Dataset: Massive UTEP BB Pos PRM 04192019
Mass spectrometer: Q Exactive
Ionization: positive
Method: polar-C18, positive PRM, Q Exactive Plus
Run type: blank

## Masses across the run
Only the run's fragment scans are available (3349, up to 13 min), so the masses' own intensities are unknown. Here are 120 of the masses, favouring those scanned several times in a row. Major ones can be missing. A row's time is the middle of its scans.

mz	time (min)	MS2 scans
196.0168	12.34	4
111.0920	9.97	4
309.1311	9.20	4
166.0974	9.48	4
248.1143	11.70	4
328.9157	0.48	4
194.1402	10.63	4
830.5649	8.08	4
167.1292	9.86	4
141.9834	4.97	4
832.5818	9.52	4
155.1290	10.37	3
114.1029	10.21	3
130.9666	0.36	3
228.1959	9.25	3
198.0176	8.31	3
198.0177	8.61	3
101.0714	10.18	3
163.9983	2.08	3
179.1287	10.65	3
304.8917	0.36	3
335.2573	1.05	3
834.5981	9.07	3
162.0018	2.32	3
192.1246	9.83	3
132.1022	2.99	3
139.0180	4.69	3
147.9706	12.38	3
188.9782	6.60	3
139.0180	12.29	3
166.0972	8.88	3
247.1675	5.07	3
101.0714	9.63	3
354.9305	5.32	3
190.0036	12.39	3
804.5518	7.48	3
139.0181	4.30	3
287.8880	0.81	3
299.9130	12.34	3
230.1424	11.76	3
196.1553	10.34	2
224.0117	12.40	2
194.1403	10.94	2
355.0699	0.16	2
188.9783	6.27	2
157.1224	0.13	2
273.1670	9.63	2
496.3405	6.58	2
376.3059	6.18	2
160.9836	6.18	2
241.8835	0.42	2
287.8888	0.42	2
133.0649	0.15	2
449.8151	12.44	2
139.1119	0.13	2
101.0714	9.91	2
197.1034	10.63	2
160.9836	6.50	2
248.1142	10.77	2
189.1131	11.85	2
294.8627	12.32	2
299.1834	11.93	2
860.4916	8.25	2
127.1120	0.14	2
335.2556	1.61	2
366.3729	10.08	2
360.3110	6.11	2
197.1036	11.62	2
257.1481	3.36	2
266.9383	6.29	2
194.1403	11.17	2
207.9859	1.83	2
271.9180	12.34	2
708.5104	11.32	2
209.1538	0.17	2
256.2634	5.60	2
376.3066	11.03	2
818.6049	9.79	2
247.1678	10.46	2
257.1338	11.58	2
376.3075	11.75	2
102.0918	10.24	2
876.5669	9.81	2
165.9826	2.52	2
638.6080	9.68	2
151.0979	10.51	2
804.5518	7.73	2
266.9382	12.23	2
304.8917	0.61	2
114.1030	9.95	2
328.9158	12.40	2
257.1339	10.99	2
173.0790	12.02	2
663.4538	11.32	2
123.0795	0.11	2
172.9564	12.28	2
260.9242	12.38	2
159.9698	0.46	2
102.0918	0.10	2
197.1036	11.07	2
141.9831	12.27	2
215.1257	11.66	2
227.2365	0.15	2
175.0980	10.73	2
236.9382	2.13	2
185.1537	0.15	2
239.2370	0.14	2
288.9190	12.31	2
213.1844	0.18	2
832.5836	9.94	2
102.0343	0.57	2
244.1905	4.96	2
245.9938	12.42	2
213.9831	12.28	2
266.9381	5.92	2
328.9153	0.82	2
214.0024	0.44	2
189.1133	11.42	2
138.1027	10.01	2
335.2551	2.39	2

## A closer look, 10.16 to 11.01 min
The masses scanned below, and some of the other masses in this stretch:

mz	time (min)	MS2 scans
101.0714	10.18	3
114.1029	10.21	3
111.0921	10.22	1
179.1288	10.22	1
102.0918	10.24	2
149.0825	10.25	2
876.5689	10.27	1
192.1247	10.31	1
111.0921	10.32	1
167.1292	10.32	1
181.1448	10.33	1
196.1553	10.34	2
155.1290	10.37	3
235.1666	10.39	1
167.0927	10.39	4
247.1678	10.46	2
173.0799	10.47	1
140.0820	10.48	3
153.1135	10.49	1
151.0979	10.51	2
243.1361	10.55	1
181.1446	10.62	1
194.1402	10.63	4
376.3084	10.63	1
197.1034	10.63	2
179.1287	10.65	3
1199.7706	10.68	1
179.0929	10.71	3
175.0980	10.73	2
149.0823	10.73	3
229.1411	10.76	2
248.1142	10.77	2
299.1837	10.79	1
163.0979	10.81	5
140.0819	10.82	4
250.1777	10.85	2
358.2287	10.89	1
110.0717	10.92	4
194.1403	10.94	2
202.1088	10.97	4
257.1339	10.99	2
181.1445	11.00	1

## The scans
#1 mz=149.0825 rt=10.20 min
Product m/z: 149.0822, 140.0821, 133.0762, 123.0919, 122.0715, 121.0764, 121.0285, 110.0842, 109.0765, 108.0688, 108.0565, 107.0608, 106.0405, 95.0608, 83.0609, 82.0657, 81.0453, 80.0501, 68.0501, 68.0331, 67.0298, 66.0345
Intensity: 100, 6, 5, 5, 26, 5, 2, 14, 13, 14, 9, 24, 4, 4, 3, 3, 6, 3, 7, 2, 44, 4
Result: Ion C7H9N4+, likely [M+H]+ of C7H8N4; structure open. Confidence 0.78.
Chance of each structure for C7H8N4 [M+H]+:
9% (4,6-Dimethylpyrimidin-2-yl)cyanamide, Cc1cc(C)nc(NC#N)n1
9% (2,6-dimethylpyrimidin-4-yl)cyanamide, Cc1cc(NC#N)nc(C)n1
6% 5,7-dimethyl-[1,2,4]triazolo[1,5-a]pyrimidine, Cc1cc(C)n2ncnc2n1
76% none of these
Fragment ions:
66.0345: C4H4N+ (loss of C3H5N3)
67.0298: C3H3N2+ (loss of C4H6N2)
68.0501: C4H6N+ (loss of C3H3N3)
80.0501: C5H6N+ (loss of C2H3N3)
81.0453: C4H5N2+ (loss of C3H4N2)
82.0657: C5H8N+ (loss of C2HN3)
83.0609: C4H7N2+ (loss of C3H2N2)
95.0608: C5H7N2+ (loss of C2H2N2)
106.0405: C5H4N3+ (loss of C2H5N)
107.0608: C6H7N2+ (loss of CH2N2)
108.0565: C5H6N3+ (loss of C2H3N)
108.0688: C6H8N2+•
109.0765: C6H9N2+ (loss of CN2)
122.0715: C6H8N3+ (loss of HCN)
149.0822: C7H9N4+ precursor

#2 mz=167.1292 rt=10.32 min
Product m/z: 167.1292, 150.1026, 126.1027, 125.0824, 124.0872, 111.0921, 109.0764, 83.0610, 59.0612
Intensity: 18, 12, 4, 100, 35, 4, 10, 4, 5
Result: Ion C8H15N4+, likely [M+H]+ of C8H14N4; structure open. Confidence 0.87.
Fragment ions:
59.0612: C2H7N2+
83.0610: C4H7N2+ (loss of C4H8N2)
109.0764: C6H9N2+ (loss of C2H6N2)
111.0921: C6H11N2+ (loss of C2H4N2)
124.0872: C6H10N3+ (loss of C2H5N)
125.0824: C5H9N4+ (loss of C3H6)
126.1027: C6H12N3+ (loss of C2H3N)
150.1026: C8H12N3+ (loss of NH3)
167.1292: C8H15N4+ precursor

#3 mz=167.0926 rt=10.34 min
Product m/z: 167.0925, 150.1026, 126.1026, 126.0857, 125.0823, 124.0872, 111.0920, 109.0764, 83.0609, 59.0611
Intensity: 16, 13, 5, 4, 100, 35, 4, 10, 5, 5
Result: Ion C7H11N4O+, likely [M+H]+ of C7H10N4O; structure open. Confidence 0.93. Class: Organonitrogen compounds.
Chance of each structure for C7H10N4O [M+H]+:
6% CC(=O)Nc1nc(C)nc(C)n1 (in silico)
5% CC(=O)Nc1nnc(C)c(C)n1 (in silico)
4% N-[6-(methylamino)pyrimidin-4-yl]acetamide, CNc1cc(NC(C)=O)ncn1
85% none of these
Fragment ions:
59.0611: C2H7N2+
83.0609: C4H7N2+ (loss of C3H4N2O)
109.0764: C6H9N2+ (loss of CH2N2O)
111.0920: C6H11N2+ (loss of CN2O)
124.0872: C6H10N3+ (loss of HNCO)
125.0823: C5H9N4+ (loss of C2H2O)
167.0925: C7H11N4O+ precursor

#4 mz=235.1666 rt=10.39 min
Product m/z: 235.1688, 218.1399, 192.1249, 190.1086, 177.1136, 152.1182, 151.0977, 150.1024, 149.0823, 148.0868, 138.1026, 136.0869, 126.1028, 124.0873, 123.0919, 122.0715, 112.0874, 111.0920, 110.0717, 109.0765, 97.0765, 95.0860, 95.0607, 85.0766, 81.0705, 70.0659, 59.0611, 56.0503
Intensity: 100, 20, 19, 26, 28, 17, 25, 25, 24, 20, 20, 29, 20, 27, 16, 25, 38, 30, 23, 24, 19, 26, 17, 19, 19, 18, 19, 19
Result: Ion formula probably C11H19N6+. This ion alone may not settle the call. Confidence 0.88.
Fragment ions:
56.0503: C3H6N+
59.0611: C2H7N2+
70.0659: C4H8N+
81.0705: C6H9+
85.0766: C4H9N2+
95.0607: C5H7N2+
95.0860: C7H11+
97.0765: C5H9N2+
109.0765: C6H9N2+
110.0717: C5H8N3+
111.0920: C6H11N2+
112.0874: C5H10N3+
122.0715: C6H8N3+
123.0919: C7H11N2+
124.0873: C6H10N3+
126.1028: C6H12N3+
136.0869: C7H10N3+ (loss of C4H9N3)
138.1026: C7H12N3+ (loss of C4H7N3)
148.0868: C8H10N3+ (loss of C3H9N3)
149.0823: C7H9N4+ (loss of C4H10N2)
150.1024: C8H12N3+ (loss of C3H7N3)
151.0977: C7H11N4+ (loss of C4H8N2)
152.1182: C8H14N3+ (loss of C3H5N3)
190.1086: C9H12N5+ (loss of C2H7N)
192.1249: C9H14N5+ (loss of C2H5N)
218.1399: C11H16N5+ (loss of NH3)
235.1688: C11H19N6+ precursor

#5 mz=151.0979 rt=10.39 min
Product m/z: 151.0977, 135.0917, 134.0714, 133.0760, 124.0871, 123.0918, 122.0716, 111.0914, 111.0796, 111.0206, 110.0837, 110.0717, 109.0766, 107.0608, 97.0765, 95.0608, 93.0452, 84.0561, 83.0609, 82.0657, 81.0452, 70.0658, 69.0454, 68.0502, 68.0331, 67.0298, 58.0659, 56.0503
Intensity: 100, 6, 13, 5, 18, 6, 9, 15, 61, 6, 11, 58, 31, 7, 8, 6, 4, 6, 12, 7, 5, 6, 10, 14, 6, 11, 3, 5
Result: Composition C7H11N4+; not identified further. Confidence 0.99.
Fragment ions:
56.0503: C3H6N+ (loss of C4H5N3)
58.0659: C3H8N+ (loss of C4H3N3)
67.0298: C3H3N2+ (loss of C4H8N2)
68.0502: C4H6N+ (loss of C3H5N3)
69.0454: C3H5N2+ (loss of C4H6N2)
70.0658: C4H8N+ (loss of C3H3N3)
81.0452: C4H5N2+ (loss of C3H6N2)
82.0657: C5H8N+ (loss of C2H3N3)
83.0609: C4H7N2+ (loss of C3H4N2)
84.0561: C3H6N3+ (loss of C4H5N)
93.0452: C5H5N2+ (loss of C2H6N2)
95.0608: C5H7N2+ (loss of C2H4N2)
97.0765: C5H9N2+ (loss of C2H2N2)
107.0608: C6H7N2+ (loss of CH4N2)
109.0766: C6H9N2+ (loss of CH2N2)
110.0717: C5H8N3+ (loss of C2H3N)
111.0914: C6H11N2+ (loss of CN2)
122.0716: C6H8N3+ (loss of CH3N)
124.0871: C6H10N3+ (loss of HCN)
134.0714: C7H8N3+ (loss of NH3)
151.0977: C7H11N4+ precursor

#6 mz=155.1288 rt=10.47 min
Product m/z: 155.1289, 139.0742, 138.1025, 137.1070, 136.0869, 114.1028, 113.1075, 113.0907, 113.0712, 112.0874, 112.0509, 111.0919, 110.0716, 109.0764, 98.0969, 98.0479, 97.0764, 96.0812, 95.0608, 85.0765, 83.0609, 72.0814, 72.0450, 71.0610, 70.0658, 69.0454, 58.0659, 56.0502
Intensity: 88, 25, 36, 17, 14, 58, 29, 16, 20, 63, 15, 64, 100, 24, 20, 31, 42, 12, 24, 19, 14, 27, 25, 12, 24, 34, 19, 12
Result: Composition C7H15N4+; not identified further. Confidence 0.98.
Fragment ions:
56.0502: C3H6N+ (loss of C4H9N3)
58.0659: C3H8N+ (loss of C4H7N3)
69.0454: C3H5N2+ (loss of C4H10N2)
70.0658: C4H8N+ (loss of C3H7N3)
71.0610: C3H7N2+ (loss of C4H8N2)
72.0814: C4H10N+ (loss of C3H5N3)
83.0609: C4H7N2+ (loss of C3H8N2)
85.0765: C4H9N2+ (loss of C3H6N2)
95.0608: C5H7N2+ (loss of C2H8N2)
96.0812: C6H10N+ (loss of CH5N3)
97.0764: C5H9N2+ (loss of C2H6N2)
98.0969: C6H12N+ (loss of CH3N3)
109.0764: C6H9N2+ (loss of CH6N2)
110.0716: C5H8N3+ (loss of C2H7N)
111.0919: C6H11N2+ (loss of CH4N2)
112.0874: C5H10N3+ (loss of C2H5N)
113.1075: C6H13N2+ (loss of CH2N2)
114.1028: C5H12N3+ (loss of C2H3N)
138.1025: C7H12N3+ (loss of NH3)
155.1289: C7H15N4+ precursor

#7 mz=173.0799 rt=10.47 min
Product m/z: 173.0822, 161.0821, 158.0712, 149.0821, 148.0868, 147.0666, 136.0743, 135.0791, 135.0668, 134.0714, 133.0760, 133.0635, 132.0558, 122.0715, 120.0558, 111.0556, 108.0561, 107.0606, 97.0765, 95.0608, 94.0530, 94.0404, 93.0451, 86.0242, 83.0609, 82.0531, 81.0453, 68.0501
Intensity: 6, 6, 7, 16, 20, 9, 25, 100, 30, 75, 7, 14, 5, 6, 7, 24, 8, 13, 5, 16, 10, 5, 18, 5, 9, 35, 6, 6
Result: Composition C7H10N4Na+; not identified further. This ion alone may not settle the call. Confidence 0.92.
Fragment ions:
68.0501: C4H6N+
81.0453: C4H5N2+ (loss of C3H5N2Na)
83.0609: C4H7N2+ (loss of C3H3N2Na)
93.0451: C5H5N2+ (loss of C2H5N2Na)
94.0404: C4H4N3+ (loss of C3H6NNa)
94.0530: C5H6N2+•
95.0608: C5H7N2+ (loss of C2H3N2Na)
97.0765: C5H9N2+ (loss of C2HN2Na)
107.0606: C6H7N2+ (loss of CH3N2Na)
108.0561: C5H6N3+ (loss of C2H4NNa)
120.0558: C6H6N3+ (loss of CH4NNa)
122.0715: C6H8N3+ (loss of CH2NNa)
132.0558: C7H6N3+
133.0635: C7H7N3+•
134.0714: C7H8N3+ (loss of H2NNa)
135.0668: C6H7N4+ (loss of CH3Na)
135.0791: C7H9N3+•
136.0743: C6H8N4+•
149.0821: C7H9N4+ (loss of HNa)
173.0822: C7H10N4Na+ precursor

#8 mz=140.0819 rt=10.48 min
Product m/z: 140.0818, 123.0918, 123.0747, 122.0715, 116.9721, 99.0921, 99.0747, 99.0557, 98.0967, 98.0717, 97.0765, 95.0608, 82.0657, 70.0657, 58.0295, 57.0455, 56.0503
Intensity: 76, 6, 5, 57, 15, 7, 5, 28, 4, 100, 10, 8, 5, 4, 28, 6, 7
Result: Composition C6H10N3O+; not identified further. Confidence 0.99.
Fragment ions:
56.0503: C3H6N+ (loss of C3H4N2O)
57.0455: C2H5N2+ (loss of C4H5NO)
58.0295: C2H4NO+ (loss of C4H6N2)
70.0657: C4H8N+ (loss of C2H2N2O)
82.0657: C5H8N+ (loss of CH2N2O)
95.0608: C5H7N2+ (loss of CH3NO)
97.0765: C5H9N2+ (loss of HNCO)
98.0717: C4H8N3+ (loss of C2H2O)
99.0557: C4H7N2O+ (loss of C2H3N)
122.0715: C6H8N3+ (loss of H2O)
140.0818: C6H10N3O+ precursor

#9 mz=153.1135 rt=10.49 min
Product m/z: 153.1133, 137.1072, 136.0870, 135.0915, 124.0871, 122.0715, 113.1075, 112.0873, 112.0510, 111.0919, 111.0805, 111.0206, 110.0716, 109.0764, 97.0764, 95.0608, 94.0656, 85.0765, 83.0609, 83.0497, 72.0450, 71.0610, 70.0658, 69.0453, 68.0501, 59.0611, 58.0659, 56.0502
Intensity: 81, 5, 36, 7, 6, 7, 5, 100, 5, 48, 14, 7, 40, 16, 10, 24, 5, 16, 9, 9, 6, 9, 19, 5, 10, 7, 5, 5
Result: Composition C7H13N4+; not identified further. Confidence 1.00.
Fragment ions:
56.0502: C3H6N+ (loss of C4H7N3)
58.0659: C3H8N+ (loss of C4H5N3)
59.0611: C2H7N2+ (loss of C5H6N2)
68.0501: C4H6N+ (loss of C3H7N3)
69.0453: C3H5N2+ (loss of C4H8N2)
70.0658: C4H8N+ (loss of C3H5N3)
71.0610: C3H7N2+ (loss of C4H6N2)
83.0609: C4H7N2+ (loss of C3H6N2)
85.0765: C4H9N2+ (loss of C3H4N2)
94.0656: C6H8N+ (loss of CH5N3)
95.0608: C5H7N2+ (loss of C2H6N2)
97.0764: C5H9N2+ (loss of C2H4N2)
109.0764: C6H9N2+ (loss of CH4N2)
110.0716: C5H8N3+ (loss of C2H5N)
111.0919: C6H11N2+ (loss of CH2N2)
112.0873: C5H10N3+ (loss of C2H3N)
113.1075: C6H13N2+ (loss of CN2)
122.0715: C6H8N3+ (loss of CH5N)
124.0871: C6H10N3+ (loss of CH3N)
136.0870: C7H10N3+ (loss of NH3)
153.1133: C7H13N4+ precursor

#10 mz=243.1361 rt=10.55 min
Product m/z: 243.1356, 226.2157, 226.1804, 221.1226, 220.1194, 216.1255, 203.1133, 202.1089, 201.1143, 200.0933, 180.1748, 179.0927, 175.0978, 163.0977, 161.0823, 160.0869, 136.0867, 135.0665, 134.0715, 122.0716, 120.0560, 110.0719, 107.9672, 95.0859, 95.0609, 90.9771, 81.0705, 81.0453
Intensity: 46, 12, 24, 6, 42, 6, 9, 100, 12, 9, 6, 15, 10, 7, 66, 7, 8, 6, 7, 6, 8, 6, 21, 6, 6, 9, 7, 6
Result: Composition C12H15N6+; not identified further. This ion alone may not settle the call. Confidence 0.95.
Fragment ions:
81.0453: C4H5N2+
81.0705: C6H9+
95.0609: C5H7N2+
95.0859: C7H11+
110.0719: C5H8N3+
120.0560: C6H6N3+
122.0716: C6H8N3+
134.0715: C7H8N3+
135.0665: C6H7N4+
136.0867: C7H10N3+
160.0869: C9H10N3+ (loss of C3H5N3)
161.0823: C8H9N4+ (loss of C4H6N2)
163.0977: C8H11N4+ (loss of C4H4N2)
175.0978: C9H11N4+ (loss of C3H4N2)
200.0933: C10H10N5+ (loss of C2H5N)
201.1143: C11H13N4+ (loss of CH2N2)
202.1089: C10H12N5+ (loss of C2H3N)
216.1255: C11H14N5+ (loss of HCN)
243.1356: C12H15N6+ precursor

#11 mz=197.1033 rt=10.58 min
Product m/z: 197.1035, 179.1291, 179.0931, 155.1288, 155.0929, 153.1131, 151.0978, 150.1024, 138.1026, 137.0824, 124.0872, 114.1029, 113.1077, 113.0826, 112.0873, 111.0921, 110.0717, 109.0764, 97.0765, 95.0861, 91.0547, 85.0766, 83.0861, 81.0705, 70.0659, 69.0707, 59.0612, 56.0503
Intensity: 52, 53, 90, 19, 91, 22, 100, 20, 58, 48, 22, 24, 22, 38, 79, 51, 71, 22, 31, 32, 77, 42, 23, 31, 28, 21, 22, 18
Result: Ion C8H13N4O2+, likely [M+H]+ of C8H12N4O2; structure open. Confidence 0.86.
Fragment ions:
56.0503: C3H6N+
59.0612: C2H7N2+
69.0707: C5H9+
70.0659: C4H8N+
81.0705: C6H9+
83.0861: C6H11+
85.0766: C4H9N2+
97.0765: C5H9N2+
109.0764: C6H9N2+ (loss of C2H4N2O2)
110.0717: C5H8N3+ (loss of C3H5NO2)
111.0921: C6H11N2+ (loss of C2H2N2O2)
112.0873: C5H10N3+ (loss of C3H3NO2)
113.0826: C4H9N4+ (loss of C4H4O2)
113.1077: C6H13N2+ (loss of C2N2O2)
114.1029: C5H12N3+ (loss of C3HNO2)
124.0872: C6H10N3+ (loss of C2H3NO2)
137.0824: C6H9N4+ (loss of C2H4O2)
138.1026: C7H12N3+ (loss of CHNO2)
151.0978: C7H11N4+ (loss of CH2O2)
153.1131: C7H13N4+ (loss of CO2)
155.0929: C6H11N4O+ (loss of C2H2O)
179.0931: C8H11N4O+ (loss of H2O)
197.1035: C8H13N4O2+ precursor

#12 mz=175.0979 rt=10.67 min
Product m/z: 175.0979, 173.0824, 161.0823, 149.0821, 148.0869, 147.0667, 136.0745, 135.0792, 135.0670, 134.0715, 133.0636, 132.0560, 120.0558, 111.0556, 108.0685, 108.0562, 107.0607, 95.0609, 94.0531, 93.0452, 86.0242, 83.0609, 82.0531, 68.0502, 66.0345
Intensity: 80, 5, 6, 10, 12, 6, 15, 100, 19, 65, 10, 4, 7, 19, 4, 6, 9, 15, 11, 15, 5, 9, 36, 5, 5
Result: Composition C9H11N4+; not identified further. Confidence 0.96.
Fragment ions:
66.0345: C4H4N+
68.0502: C4H6N+
83.0609: C4H7N2+ (loss of C5H4N2)
93.0452: C5H5N2+ (loss of C4H6N2)
94.0531: C5H6N2+•
95.0609: C5H7N2+ (loss of C4H4N2)
107.0607: C6H7N2+ (loss of C3H4N2)
108.0562: C5H6N3+ (loss of C4H5N)
120.0558: C6H6N3+ (loss of C3H5N)
132.0560: C7H6N3+ (loss of C2H5N)
133.0636: C7H7N3+•
134.0715: C7H8N3+ (loss of C2H3N)
135.0670: C6H7N4+ (loss of C3H4)
135.0792: C7H9N3+•
136.0745: C6H8N4+•
147.0667: C7H7N4+ (loss of C2H4)
148.0869: C8H10N3+ (loss of HCN)
149.0821: C7H9N4+ (loss of C2H2)
161.0823: C8H9N4+ (loss of CH2)
175.0979: C9H11N4+ precursor

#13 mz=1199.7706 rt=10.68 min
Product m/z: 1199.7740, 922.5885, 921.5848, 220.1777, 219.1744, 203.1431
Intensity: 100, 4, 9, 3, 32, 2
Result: [M+Na]+ of C73H108O12: Antioxidant 1010, CC(C)(C)c1cc(CCC(=O)OCC(COC(=O)CCc2cc(C(C)(C)C)c(O)c(C(C)(C)C)c2)(COC(=O)CCc2cc(C(C)(C)C)c(O)c(C(C)(C)C)c2)COC(=O)CCc2cc(C(C)(C)C)c(O)c(C(C)(C)C)c2)cc(C(C)(C)C)c1O. Confidence 0.95.
Chance of each structure for C73H108O12 [M+Na]+:
95% Antioxidant 1010, CC(C)(C)c1cc(CCC(=O)OCC(COC(=O)CCc2cc(C(C)(C)C)c(O)c(C(C)(C)C)c2)(COC(=O)CCc2cc(C(C)(C)C)c(O)c(C(C)(C)C)c2)COC(=O)CCc2cc(C(C)(C)C)c(O)c(C(C)(C)C)c2)cc(C(C)(C)C)c1O
5% none of these
Fragment ions:
203.1431: C14H19O+
219.1744: C15H23O+ from *Cc1cc(C(C)(C)C)c(O)c(C(C)(C)C)c1
921.5848: C56H82NaO9+
1199.7740: C73H108NaO12+ precursor

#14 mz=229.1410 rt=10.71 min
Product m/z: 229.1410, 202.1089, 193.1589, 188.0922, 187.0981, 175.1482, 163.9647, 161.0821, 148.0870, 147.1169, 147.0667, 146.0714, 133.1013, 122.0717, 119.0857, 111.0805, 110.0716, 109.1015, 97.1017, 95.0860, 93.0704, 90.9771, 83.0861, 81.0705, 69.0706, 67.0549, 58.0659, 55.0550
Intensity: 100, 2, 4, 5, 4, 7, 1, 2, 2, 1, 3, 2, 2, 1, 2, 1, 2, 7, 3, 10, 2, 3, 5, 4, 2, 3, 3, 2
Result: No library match. Formula: undetermined. By mass alone: 148.0870 C8H10N3+, 122.0717 C6H8N3+, 110.0716 C5H8N3+. Often a marker: 110.0716 (histidine immonium); isomers are possible.

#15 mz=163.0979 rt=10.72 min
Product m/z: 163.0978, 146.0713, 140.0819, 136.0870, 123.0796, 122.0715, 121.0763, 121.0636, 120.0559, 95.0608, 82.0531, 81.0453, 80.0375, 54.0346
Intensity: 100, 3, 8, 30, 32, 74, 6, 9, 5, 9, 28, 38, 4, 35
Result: Composition C8H11N4+; not identified further. Confidence 1.00.
Fragment ions:
54.0346: C3H4N+
81.0453: C4H5N2+ (loss of C4H6N2)
95.0608: C5H7N2+ (loss of C3H4N2)
120.0559: C6H6N3+ (loss of C2H5N)
121.0636: C6H7N3+•
121.0763: C7H9N2+ (loss of CH2N2)
122.0715: C6H8N3+ (loss of C2H3N)
123.0796: C6H9N3+•
136.0870: C7H10N3+ (loss of HCN)
146.0713: C8H8N3+ (loss of NH3)
163.0978: C8H11N4+ precursor

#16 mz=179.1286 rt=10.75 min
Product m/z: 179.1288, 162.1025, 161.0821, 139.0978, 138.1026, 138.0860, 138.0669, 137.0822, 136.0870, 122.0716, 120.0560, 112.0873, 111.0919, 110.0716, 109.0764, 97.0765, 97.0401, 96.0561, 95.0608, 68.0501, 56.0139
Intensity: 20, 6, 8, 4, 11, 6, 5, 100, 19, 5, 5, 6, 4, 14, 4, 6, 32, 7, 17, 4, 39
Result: Composition C9H15N4+; not identified further. Confidence 1.00.
Fragment ions:
68.0501: C4H6N+
95.0608: C5H7N2+ (loss of C4H8N2)
96.0561: C4H6N3+ (loss of C5H9N)
97.0765: C5H9N2+ (loss of C4H6N2)
109.0764: C6H9N2+ (loss of C3H6N2)
110.0716: C5H8N3+ (loss of C4H7N)
111.0919: C6H11N2+ (loss of C3H4N2)
112.0873: C5H10N3+ (loss of C4H5N)
120.0560: C6H6N3+ (loss of C3H9N)
122.0716: C6H8N3+ (loss of C3H7N)
136.0870: C7H10N3+ (loss of C2H5N)
137.0822: C6H9N4+ (loss of C3H6)
138.1026: C7H12N3+ (loss of C2H3N)
139.0978: C6H11N4+ (loss of C3H4)
162.1025: C9H12N3+ (loss of NH3)
179.1288: C9H15N4+ precursor

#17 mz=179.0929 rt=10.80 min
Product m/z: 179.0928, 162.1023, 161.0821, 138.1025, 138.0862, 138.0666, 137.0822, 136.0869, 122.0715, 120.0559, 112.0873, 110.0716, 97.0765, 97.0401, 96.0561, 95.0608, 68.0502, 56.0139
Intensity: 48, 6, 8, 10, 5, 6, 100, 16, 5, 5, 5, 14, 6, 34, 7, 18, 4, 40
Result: Composition C8H11N4O+; not identified further. Confidence 0.98.
Fragment ions:
56.0139: C2H2NO+
68.0502: C4H6N+
95.0608: C5H7N2+ (loss of C3H4N2O)
96.0561: C4H6N3+ (loss of C4H5NO)
97.0401: C4H5N2O+ (loss of C4H6N2)
97.0765: C5H9N2+ (loss of C3H2N2O)
110.0716: C5H8N3+ (loss of C3H3NO)
112.0873: C5H10N3+ (loss of C3HNO)
120.0559: C6H6N3+ (loss of C2H5NO)
122.0715: C6H8N3+ (loss of C2H3NO)
136.0869: C7H10N3+ (loss of HNCO)
137.0822: C6H9N4+ (loss of C2H2O)
138.0666: C6H8N3O+ (loss of C2H3N)
161.0821: C8H9N4+ (loss of H2O)
179.0928: C8H11N4O+ precursor

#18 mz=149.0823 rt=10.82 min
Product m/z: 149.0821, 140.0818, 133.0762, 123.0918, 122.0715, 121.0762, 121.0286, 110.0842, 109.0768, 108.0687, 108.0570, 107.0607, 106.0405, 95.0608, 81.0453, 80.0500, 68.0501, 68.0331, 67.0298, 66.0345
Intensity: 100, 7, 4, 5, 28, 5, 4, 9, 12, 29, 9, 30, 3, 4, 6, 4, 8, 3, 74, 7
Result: Composition C7H9N4+; not identified further. Confidence 1.00.
Fragment ions:
66.0345: C4H4N+ (loss of C3H5N3)
67.0298: C3H3N2+ (loss of C4H6N2)
68.0501: C4H6N+ (loss of C3H3N3)
80.0500: C5H6N+ (loss of C2H3N3)
81.0453: C4H5N2+ (loss of C3H4N2)
95.0608: C5H7N2+ (loss of C2H2N2)
106.0405: C5H4N3+ (loss of C2H5N)
107.0607: C6H7N2+ (loss of CH2N2)
108.0687: C6H8N2+•
109.0768: C6H9N2+ (loss of CN2)
122.0715: C6H8N3+ (loss of HCN)
149.0821: C7H9N4+ precursor

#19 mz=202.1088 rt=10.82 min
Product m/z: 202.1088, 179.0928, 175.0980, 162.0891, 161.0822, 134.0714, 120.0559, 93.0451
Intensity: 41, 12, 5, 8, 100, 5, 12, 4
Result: Composition C10H12N5+; not identified further. Confidence 0.99.
Fragment ions:
93.0451: C5H5N2+
120.0559: C6H6N3+ (loss of C4H6N2)
134.0714: C7H8N3+ (loss of C3H4N2)
161.0822: C8H9N4+ (loss of C2H3N)
175.0980: C9H11N4+ (loss of HCN)
202.1088: C10H12N5+ precursor

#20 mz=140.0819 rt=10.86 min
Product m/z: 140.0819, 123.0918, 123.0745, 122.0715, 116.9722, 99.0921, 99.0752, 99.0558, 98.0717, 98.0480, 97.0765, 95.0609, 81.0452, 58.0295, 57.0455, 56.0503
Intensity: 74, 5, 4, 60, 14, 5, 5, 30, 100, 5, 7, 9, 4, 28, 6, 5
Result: Ion C6H10N3O+, likely [M+H]+ of C6H9N3O; structure open. Confidence 0.85.
Fragment ions:
56.0503: C3H6N+ (loss of C3H4N2O)
57.0455: C2H5N2+ (loss of C4H5NO)
58.0295: C2H4NO+ (loss of C4H6N2)
81.0452: C4H5N2+ (loss of C2H5NO)
95.0609: C5H7N2+ (loss of CH3NO)
97.0765: C5H9N2+ (loss of HNCO)
98.0717: C4H8N3+ (loss of C2H2O)
99.0558: C4H7N2O+ (loss of C2H3N)
122.0715: C6H8N3+ (loss of H2O)
140.0819: C6H10N3O+ precursor

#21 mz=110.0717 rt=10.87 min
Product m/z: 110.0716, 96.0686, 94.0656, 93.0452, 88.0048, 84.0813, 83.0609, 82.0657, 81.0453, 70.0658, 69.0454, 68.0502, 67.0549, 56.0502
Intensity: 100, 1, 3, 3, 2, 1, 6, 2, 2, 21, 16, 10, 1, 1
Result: Composition C5H8N3+; not identified further. Confidence 1.00.
Fragment ions:
56.0502: C3H6N+ (loss of C2H2N2)
68.0502: C4H6N+ (loss of CH2N2)
69.0454: C3H5N2+ (loss of C2H3N)
70.0658: C4H8N+ (loss of CN2)
81.0453: C4H5N2+ (loss of CH3N)
83.0609: C4H7N2+ (loss of HCN)
93.0452: C5H5N2+ (loss of NH3)
110.0716: C5H8N3+ precursor

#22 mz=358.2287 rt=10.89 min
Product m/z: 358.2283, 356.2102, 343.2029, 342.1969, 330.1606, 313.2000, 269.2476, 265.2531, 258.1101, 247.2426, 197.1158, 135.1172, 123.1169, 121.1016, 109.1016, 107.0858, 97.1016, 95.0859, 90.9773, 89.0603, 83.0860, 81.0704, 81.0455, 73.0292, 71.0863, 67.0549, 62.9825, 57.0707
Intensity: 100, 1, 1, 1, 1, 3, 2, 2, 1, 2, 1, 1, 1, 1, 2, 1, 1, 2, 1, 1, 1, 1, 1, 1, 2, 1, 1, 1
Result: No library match. Formula: undetermined. By mass alone: 135.1172 C10H15+, 123.1169 C9H15+, 121.1016 C9H13+, 109.1016 C8H13+, 107.0858 C8H11+, 97.1016 C7H13+, 95.0859 C7H11+, 89.0603 C4H9O2+, 83.0860 C6H11+, 81.0704 C6H9+, 81.0455 C4H5N2+, 73.0292 C3H5O2+, 71.0863 C5H11+, 67.0549 C5H7+, 57.0707 C4H9+. Often a marker: 89.0603 (polyethylene glycol unit); isomers are possible.

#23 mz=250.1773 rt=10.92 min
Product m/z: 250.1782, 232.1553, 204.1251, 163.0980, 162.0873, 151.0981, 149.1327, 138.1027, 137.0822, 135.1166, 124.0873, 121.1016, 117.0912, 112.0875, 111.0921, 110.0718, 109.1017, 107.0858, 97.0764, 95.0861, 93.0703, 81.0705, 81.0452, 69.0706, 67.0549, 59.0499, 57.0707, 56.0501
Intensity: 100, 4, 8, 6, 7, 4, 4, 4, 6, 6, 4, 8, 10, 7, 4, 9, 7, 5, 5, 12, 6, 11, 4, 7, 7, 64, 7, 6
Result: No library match. Formula: undetermined. By mass alone: 109.1017 C8H13+, 95.0861 C7H11+, 81.0705 C6H9+, 69.0706 C5H9+, 67.0549 C5H7+, 59.0499 C3H7O+, 57.0707 C4H9+, 56.0501 C3H6N+.

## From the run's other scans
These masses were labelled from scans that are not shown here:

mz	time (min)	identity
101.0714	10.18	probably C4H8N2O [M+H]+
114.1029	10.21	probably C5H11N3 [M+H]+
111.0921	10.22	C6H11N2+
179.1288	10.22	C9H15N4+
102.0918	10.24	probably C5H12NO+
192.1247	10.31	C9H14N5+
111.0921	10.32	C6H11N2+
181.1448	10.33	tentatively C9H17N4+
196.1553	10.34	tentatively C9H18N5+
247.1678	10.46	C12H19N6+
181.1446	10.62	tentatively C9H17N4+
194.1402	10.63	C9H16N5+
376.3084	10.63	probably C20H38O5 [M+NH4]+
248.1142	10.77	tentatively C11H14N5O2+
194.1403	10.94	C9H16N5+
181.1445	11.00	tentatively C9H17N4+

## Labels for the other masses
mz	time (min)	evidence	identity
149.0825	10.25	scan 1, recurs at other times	probably C7H8N4 [M+H]+ (perhaps background, or a peak's tail)
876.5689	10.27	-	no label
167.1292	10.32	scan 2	probably C8H14N4 [M+H]+
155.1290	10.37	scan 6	C7H15N4+
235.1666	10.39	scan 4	tentatively C11H19N6+
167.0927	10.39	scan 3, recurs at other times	probably C7H10N4O [M+H]+ (perhaps background, or a peak's tail)
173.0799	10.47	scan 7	probably C7H10N4Na+
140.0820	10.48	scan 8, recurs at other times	C6H10N3O+ (perhaps background, or a peak's tail)
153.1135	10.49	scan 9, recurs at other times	C7H13N4+ (perhaps background, or a peak's tail)
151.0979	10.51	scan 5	C7H11N4+
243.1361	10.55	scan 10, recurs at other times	probably C12H15N6+ (perhaps background, or a peak's tail)
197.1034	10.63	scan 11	probably C8H12N4O2 [M+H]+
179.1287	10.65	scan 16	C9H15N4+
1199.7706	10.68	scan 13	Antioxidant 1010, C73H108O12 [M+Na]+, usually a lab contaminant
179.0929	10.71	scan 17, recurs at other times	C8H11N4O+ (perhaps background, or a peak's tail)
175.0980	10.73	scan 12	C9H11N4+
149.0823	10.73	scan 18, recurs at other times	C7H9N4+ (perhaps background, or a peak's tail)
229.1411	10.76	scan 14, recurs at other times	no label (perhaps background, or a peak's tail)
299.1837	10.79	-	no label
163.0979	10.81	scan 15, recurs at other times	C8H11N4+ (perhaps background, or a peak's tail)
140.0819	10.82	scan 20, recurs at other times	probably C6H9N3O [M+H]+ (perhaps background, or a peak's tail)
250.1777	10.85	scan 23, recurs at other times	no label (perhaps background, or a peak's tail)
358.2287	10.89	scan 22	no label
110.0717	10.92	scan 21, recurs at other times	C5H8N3+ (perhaps background, or a peak's tail)
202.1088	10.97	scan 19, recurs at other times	C10H12N5+ (perhaps background, or a peak's tail)
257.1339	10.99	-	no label